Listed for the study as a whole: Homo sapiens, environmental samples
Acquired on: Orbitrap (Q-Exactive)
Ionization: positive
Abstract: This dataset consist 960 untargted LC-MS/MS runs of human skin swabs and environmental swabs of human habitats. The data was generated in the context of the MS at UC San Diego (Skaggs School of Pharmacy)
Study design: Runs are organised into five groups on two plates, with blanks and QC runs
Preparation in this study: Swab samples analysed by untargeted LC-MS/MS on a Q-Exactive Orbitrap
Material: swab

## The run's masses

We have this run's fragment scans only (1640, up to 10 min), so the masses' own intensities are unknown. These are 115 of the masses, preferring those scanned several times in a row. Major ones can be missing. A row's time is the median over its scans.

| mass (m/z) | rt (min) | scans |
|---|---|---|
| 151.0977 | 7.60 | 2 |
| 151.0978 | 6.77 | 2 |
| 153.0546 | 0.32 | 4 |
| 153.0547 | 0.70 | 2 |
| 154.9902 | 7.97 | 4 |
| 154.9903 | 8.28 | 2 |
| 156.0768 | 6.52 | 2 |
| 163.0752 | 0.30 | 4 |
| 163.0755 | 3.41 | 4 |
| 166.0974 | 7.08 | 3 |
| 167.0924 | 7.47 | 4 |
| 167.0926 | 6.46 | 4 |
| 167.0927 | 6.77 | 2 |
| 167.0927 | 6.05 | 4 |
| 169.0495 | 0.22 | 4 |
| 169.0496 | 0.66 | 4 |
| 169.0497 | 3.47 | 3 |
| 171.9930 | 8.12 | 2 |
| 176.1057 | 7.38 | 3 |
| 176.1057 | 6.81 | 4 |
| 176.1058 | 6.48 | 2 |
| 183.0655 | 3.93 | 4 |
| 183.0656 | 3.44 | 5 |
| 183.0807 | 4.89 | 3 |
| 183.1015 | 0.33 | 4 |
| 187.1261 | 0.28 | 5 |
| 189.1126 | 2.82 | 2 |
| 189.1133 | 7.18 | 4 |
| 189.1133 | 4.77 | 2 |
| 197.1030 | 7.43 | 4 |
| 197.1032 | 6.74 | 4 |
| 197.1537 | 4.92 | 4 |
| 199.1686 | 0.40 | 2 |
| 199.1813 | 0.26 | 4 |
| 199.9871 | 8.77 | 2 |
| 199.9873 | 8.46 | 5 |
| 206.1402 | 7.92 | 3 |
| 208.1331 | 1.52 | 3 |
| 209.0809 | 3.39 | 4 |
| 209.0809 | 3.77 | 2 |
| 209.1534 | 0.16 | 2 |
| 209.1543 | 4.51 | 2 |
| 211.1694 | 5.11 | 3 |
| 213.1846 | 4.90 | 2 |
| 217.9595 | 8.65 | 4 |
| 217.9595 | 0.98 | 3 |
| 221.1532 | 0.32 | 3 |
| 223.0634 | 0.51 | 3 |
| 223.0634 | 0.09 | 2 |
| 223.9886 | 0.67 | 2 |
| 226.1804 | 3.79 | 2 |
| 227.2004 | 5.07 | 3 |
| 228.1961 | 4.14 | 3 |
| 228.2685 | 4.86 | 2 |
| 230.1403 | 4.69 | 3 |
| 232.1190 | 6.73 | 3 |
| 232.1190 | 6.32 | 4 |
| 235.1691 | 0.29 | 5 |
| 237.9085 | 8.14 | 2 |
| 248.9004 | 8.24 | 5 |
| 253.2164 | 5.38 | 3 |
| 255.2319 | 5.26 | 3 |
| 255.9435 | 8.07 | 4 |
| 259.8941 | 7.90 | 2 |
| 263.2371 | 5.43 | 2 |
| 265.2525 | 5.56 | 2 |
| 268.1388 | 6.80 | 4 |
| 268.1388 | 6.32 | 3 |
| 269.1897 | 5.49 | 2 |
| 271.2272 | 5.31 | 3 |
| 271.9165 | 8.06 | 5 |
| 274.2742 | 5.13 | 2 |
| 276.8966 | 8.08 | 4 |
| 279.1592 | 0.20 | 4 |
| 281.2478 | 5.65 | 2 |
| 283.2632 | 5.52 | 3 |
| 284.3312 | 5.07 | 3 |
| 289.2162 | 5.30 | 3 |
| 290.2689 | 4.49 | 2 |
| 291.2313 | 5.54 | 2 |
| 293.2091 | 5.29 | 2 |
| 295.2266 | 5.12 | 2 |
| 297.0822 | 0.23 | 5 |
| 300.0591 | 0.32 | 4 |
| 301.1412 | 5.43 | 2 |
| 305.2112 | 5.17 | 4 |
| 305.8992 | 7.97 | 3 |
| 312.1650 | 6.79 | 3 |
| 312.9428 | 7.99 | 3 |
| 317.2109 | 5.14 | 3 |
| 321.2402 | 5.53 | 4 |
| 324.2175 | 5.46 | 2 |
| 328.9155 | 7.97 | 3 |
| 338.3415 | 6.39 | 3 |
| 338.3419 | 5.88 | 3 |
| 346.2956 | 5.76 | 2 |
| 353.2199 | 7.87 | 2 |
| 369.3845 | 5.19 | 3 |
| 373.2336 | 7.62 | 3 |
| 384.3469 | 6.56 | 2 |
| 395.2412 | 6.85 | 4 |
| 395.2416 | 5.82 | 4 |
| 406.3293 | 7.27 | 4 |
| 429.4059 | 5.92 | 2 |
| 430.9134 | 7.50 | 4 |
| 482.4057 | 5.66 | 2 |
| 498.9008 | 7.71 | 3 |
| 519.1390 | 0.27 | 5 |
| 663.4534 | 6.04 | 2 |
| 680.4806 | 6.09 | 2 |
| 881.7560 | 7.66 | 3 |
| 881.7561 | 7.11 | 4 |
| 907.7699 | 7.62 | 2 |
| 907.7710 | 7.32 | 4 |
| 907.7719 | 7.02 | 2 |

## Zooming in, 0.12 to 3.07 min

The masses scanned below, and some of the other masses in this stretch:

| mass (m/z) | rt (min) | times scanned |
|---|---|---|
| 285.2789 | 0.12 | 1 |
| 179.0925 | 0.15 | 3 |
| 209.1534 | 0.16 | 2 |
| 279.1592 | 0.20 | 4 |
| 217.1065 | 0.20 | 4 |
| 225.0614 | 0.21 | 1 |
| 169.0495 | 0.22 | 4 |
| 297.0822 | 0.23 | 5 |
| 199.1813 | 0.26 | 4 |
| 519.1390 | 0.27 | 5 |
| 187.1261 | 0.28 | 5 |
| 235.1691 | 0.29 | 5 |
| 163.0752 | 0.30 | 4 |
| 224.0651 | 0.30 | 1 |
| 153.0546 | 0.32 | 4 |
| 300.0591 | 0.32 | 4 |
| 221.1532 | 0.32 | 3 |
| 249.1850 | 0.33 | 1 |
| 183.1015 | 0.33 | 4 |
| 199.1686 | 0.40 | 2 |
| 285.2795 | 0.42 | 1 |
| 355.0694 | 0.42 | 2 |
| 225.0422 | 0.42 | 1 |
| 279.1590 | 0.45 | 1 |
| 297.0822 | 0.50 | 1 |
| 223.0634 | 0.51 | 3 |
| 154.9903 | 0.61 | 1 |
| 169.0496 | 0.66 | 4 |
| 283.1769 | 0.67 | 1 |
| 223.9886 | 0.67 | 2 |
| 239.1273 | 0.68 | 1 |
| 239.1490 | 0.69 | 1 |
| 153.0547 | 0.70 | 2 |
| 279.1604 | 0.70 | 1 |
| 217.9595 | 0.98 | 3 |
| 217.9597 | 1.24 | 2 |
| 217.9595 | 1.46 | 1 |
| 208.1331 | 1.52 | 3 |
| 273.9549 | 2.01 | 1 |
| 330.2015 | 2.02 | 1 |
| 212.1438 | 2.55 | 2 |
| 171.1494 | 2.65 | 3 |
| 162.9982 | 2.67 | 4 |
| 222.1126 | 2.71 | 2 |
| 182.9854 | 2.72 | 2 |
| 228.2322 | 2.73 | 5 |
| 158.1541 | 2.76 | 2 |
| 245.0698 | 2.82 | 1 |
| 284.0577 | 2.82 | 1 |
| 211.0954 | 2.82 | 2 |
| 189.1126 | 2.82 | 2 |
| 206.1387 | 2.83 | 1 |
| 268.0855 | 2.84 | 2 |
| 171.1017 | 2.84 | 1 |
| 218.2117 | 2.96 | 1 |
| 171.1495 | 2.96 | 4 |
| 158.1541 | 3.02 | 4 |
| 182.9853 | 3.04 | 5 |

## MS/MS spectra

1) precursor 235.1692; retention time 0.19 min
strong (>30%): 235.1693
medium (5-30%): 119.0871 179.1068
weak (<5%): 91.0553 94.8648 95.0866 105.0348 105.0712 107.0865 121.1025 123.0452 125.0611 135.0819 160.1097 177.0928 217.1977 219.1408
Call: Ion formula C15H23O2+; adduct and structure open. This scan alone may not settle the call. Estimated probability 0.97.
Possible structures for C15H22O2 [M+H]+ (probability): Petasol, C=C(C)C1CC2(C)C(=CC1=O)CCC(O)C2C (16%) | C=C(C)C1(O)CCC2=CC(=O)CC(C)C2(C)C1 (6%) | Acremeremophilane G, C=C(C)C1CC2(C)C(=CC1=O)CC(O)CC2C (5%) | something else (73%)

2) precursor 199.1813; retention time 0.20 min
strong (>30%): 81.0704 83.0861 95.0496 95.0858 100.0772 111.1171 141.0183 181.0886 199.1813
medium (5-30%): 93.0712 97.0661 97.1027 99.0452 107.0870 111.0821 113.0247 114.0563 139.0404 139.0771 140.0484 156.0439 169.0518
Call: Best ion formula, uncertain: C11H23N2O+. Another ion of the same compound would help confirm this.

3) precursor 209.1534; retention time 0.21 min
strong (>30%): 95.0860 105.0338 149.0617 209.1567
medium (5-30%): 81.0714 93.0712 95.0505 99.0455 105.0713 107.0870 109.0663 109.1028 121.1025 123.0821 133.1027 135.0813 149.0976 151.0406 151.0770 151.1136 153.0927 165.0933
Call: Ion formula C13H21O2+; adduct and structure open. This scan alone may not settle the call.

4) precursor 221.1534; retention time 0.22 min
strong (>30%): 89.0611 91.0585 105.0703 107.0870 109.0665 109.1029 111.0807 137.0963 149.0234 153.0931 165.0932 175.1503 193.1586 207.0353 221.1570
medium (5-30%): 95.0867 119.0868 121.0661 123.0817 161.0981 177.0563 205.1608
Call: The ion at 111.0807 would be the monomer if this is a proton-bound dimer. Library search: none. No confident formula. Mass differences fit CO to 193.1586. Fragments with one fitting formula: 111.0807 C7H11O+, 105.0703 C8H9+.

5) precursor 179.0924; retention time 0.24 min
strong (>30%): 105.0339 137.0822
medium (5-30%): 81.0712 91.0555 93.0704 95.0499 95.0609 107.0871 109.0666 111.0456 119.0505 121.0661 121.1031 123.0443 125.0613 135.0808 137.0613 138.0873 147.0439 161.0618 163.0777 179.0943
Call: Best ion formula, uncertain: C8H11N4O+. This scan alone may not settle the call. Estimated probability 0.76.

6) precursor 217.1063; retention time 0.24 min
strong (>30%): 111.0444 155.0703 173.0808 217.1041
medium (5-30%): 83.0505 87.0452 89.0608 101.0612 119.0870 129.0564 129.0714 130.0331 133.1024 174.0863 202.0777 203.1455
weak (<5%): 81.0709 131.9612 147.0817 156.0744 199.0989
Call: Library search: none. Tentative formulas, best first: C10H17O5+, score 0.61. Top candidate: [M+H]+ of C10H16O5. Assuming C10H17O5+: fragments: 173.0808 C8H13O4+, 155.0703 C8H11O3+, 111.0444 C6H7O2+.

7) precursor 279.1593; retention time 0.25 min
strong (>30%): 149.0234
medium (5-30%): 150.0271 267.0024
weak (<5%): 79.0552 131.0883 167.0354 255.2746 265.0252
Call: [M+H]+ of C16H22O4; best candidate, uncertain: MEHP, CCCCC(CC)COC(=O)c1ccccc1C(=O)O. Estimated probability 0.64. Class: Benzene and substituted derivatives.
Possible structures for C16H22O4 [M+H]+ (probability): MEHP, CCCCC(CC)COC(=O)c1ccccc1C(=O)O (64%) | Octyl hydrogen phthalate, CCCCCCCCOC(=O)c1ccccc1C(=O)O (4%) | something else (32%)

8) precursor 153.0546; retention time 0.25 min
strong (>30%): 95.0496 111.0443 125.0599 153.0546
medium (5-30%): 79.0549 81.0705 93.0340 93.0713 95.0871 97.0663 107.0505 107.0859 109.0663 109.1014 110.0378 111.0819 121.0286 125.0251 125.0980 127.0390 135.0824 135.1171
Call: C8H9O3+; most likely C8H8O3 as [M+H]+. No structure assigned. Estimated probability 0.75.

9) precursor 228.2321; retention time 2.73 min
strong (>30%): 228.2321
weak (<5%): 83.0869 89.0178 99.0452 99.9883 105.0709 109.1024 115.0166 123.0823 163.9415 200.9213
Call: Best ion formula, uncertain: C14H30NO+. This scan alone may not settle the call.

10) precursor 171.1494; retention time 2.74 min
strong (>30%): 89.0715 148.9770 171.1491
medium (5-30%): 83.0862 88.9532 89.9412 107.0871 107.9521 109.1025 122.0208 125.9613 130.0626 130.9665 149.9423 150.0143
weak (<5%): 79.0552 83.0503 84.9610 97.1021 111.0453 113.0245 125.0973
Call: Fragments: 89.0715 C3H9N2O+, 83.0862 C6H11+. Best ion formula, uncertain: C9H19N2O+.

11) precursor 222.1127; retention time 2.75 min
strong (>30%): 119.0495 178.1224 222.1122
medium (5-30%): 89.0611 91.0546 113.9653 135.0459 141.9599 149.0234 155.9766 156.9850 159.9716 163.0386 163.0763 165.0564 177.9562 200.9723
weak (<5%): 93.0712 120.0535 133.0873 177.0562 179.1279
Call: Ion formula C12H16NO3+; adduct and structure open.

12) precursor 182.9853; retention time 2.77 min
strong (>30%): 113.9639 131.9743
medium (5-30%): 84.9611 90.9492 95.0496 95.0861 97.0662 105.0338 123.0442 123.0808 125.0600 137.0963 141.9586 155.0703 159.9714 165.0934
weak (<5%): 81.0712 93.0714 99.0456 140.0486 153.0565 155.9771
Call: Probably not a sample metabolite as such: iron adduct ion, FeC5H7N2O2+. This scan alone may not settle the call. Estimated probability 0.92.

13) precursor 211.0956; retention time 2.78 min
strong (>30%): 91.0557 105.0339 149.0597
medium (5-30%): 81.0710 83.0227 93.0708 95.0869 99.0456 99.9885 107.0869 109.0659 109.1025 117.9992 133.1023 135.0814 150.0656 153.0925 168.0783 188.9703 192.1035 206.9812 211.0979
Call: Tentatively 2-(2-Hydroxyethoxy)ethyl benzoate, O=C(OCCOCCO)c1ccccc1 or a related isomer (C11H14O4, [M+H]+). Estimated probability 0.51. Class: Benzene and substituted derivatives.
Possible structures for C11H14O4 [M+H]+ (probability): 2-(2-Hydroxyethoxy)ethyl benzoate, O=C(OCCOCCO)c1ccccc1 (41%) | something else (59%)

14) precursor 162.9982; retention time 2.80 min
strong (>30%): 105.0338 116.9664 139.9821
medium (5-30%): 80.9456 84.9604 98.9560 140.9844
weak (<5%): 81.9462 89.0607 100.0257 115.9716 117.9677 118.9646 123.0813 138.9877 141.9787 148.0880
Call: Reads as inorganic or metal-containing ion. Estimated probability 0.80.

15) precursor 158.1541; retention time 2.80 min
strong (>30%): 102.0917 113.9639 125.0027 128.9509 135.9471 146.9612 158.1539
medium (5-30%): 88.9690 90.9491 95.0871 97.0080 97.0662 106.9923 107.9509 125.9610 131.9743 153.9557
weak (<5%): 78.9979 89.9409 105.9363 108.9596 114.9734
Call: Best ion formula, uncertain: C9H20NO+. Much of the strong signal is not assigned to this ion.

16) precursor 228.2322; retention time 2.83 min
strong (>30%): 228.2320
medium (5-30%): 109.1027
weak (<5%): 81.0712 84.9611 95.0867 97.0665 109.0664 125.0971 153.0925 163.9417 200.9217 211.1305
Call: Best ion formula, uncertain: C14H30NO+.

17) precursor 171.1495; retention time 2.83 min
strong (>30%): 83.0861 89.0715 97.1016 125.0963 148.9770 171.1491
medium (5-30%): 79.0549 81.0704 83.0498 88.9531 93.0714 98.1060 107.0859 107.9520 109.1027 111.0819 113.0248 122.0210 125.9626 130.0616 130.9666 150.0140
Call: Best ion formula, uncertain: C9H19N2O+. Estimated probability 0.69.
Possible structures for C9H18N2O [M+H]+ (probability): 1-Cyclohexyl-3-ethylurea, CCNC(=O)NC1CCCCC1 (23%) | something else (77%)

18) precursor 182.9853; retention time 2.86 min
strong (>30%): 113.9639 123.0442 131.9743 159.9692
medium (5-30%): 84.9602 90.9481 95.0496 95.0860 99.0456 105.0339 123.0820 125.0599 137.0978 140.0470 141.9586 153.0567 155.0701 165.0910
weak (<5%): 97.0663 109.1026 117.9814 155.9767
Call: Probably not a sample metabolite as such: iron adduct ion, FeC5H7N2O2+. Estimated probability 0.78.

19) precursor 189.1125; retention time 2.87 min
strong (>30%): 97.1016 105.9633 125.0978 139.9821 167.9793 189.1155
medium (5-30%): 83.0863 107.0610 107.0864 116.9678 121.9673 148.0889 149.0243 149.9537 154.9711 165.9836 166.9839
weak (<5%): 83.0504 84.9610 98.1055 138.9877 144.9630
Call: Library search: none. No confident formula. Mass differences fit CH2O2 + H2O to 125.0978. Fragments with one fitting formula: 107.0610 C6H7N2+, 97.1016 C7H13+, 83.0863 C6H11+.

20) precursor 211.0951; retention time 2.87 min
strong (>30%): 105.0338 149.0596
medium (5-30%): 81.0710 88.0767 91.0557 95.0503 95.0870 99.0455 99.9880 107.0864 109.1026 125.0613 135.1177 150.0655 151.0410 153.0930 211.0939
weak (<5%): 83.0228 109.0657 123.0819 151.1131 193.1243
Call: Best ion formula, uncertain: C9H16NaO4+. This scan alone may not settle the call.

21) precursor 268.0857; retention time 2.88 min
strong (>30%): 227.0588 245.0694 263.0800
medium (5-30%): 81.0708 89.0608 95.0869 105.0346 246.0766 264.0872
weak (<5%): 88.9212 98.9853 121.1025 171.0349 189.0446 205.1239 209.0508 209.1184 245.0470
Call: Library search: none. No confident formula. Fragments with one fitting formula: 89.0608 C4H9O2+, 81.0708 C6H9+.

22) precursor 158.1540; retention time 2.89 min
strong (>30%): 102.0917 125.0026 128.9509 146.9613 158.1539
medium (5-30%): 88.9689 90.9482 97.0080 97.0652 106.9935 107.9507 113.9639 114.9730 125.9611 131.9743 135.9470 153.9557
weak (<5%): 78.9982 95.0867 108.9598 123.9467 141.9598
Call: Best ion formula, uncertain: C9H20NO+. Much of the strong signal is not assigned to this ion.

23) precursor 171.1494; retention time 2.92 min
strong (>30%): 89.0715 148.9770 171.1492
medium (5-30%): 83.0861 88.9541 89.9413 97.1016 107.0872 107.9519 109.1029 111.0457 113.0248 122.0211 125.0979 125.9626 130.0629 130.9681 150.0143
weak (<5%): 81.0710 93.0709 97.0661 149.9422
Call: C9H19N2O+; most likely C9H18N2O as [M+H]+. No structure assigned.

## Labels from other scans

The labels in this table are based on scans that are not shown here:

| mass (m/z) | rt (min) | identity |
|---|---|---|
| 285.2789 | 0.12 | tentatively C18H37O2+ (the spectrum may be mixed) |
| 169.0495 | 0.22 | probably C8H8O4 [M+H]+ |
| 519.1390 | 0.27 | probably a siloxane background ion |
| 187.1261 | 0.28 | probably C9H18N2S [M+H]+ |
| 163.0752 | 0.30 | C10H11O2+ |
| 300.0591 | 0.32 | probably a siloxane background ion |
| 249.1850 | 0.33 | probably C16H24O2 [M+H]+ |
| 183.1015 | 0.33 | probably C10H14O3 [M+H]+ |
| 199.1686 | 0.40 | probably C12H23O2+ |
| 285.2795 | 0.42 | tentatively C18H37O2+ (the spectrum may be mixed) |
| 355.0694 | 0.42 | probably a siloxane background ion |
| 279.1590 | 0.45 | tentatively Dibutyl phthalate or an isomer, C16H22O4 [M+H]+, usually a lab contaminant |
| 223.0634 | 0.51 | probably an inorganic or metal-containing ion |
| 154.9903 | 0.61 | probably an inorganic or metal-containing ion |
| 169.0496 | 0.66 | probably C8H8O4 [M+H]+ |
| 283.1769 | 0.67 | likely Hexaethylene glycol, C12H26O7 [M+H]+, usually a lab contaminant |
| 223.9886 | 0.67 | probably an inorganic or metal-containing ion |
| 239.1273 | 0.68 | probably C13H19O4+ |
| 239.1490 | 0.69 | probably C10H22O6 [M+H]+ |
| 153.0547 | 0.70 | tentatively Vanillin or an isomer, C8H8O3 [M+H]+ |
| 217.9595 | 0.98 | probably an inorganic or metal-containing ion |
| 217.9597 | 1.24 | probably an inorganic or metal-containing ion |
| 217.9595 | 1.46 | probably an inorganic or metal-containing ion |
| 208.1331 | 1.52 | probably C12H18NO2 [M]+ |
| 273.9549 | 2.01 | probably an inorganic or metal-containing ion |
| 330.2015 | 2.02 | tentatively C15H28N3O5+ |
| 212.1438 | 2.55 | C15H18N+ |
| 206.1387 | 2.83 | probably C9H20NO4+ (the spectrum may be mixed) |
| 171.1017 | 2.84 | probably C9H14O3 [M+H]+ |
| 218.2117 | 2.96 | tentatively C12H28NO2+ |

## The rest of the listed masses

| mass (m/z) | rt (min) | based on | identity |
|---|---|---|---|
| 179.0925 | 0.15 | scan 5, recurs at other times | tentatively C8H11N4O+ (perhaps background, or a peak's tail) |
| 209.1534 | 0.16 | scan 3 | probably C13H21O2+ |
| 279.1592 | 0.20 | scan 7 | tentatively MEHP, C16H22O4 [M+H]+, usually a lab contaminant |
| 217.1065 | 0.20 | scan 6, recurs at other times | unassigned (perhaps background, or a peak's tail) |
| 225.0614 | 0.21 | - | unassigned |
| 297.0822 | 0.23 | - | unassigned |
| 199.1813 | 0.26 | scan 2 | tentatively C11H23N2O+ |
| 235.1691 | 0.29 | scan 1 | probably C15H23O2+ |
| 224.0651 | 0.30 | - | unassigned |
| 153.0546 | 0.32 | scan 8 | probably C8H8O3 [M+H]+ |
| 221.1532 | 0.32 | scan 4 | unassigned |
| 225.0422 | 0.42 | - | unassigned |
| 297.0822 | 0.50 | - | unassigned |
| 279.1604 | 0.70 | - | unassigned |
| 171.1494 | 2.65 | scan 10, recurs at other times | tentatively C9H19N2O+ (perhaps background, or a peak's tail) |
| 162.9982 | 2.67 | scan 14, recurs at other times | probably an inorganic or metal-containing ion (perhaps background, or a peak's tail) |
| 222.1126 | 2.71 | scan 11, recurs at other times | probably C12H16NO3+ (perhaps background, or a peak's tail) |
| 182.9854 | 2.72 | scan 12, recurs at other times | probably an iron adduct ion (perhaps background, or a peak's tail) |
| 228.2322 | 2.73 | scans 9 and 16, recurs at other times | tentatively C14H30NO+ (perhaps background, or a peak's tail) |
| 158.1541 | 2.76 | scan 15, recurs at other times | tentatively C9H20NO+ (the spectrum may be mixed) (perhaps background, or a peak's tail) |
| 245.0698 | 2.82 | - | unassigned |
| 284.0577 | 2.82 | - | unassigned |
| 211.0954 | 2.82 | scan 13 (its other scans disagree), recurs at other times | tentatively 2-(2-Hydroxyethoxy)ethyl benzoate or an isomer, C11H14O4 [M+H]+, usually a lab contaminant (perhaps background, or a peak's tail) |
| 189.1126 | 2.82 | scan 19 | unassigned |
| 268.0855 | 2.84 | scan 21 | unassigned |
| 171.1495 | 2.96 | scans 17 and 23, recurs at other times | probably C9H18N2O [M+H]+ (perhaps background, or a peak's tail) |
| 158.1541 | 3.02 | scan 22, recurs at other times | tentatively C9H20NO+ (the spectrum may be mixed) (perhaps background, or a peak's tail) |
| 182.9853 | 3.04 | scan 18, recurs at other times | probably an iron adduct ion (perhaps background, or a peak's tail) |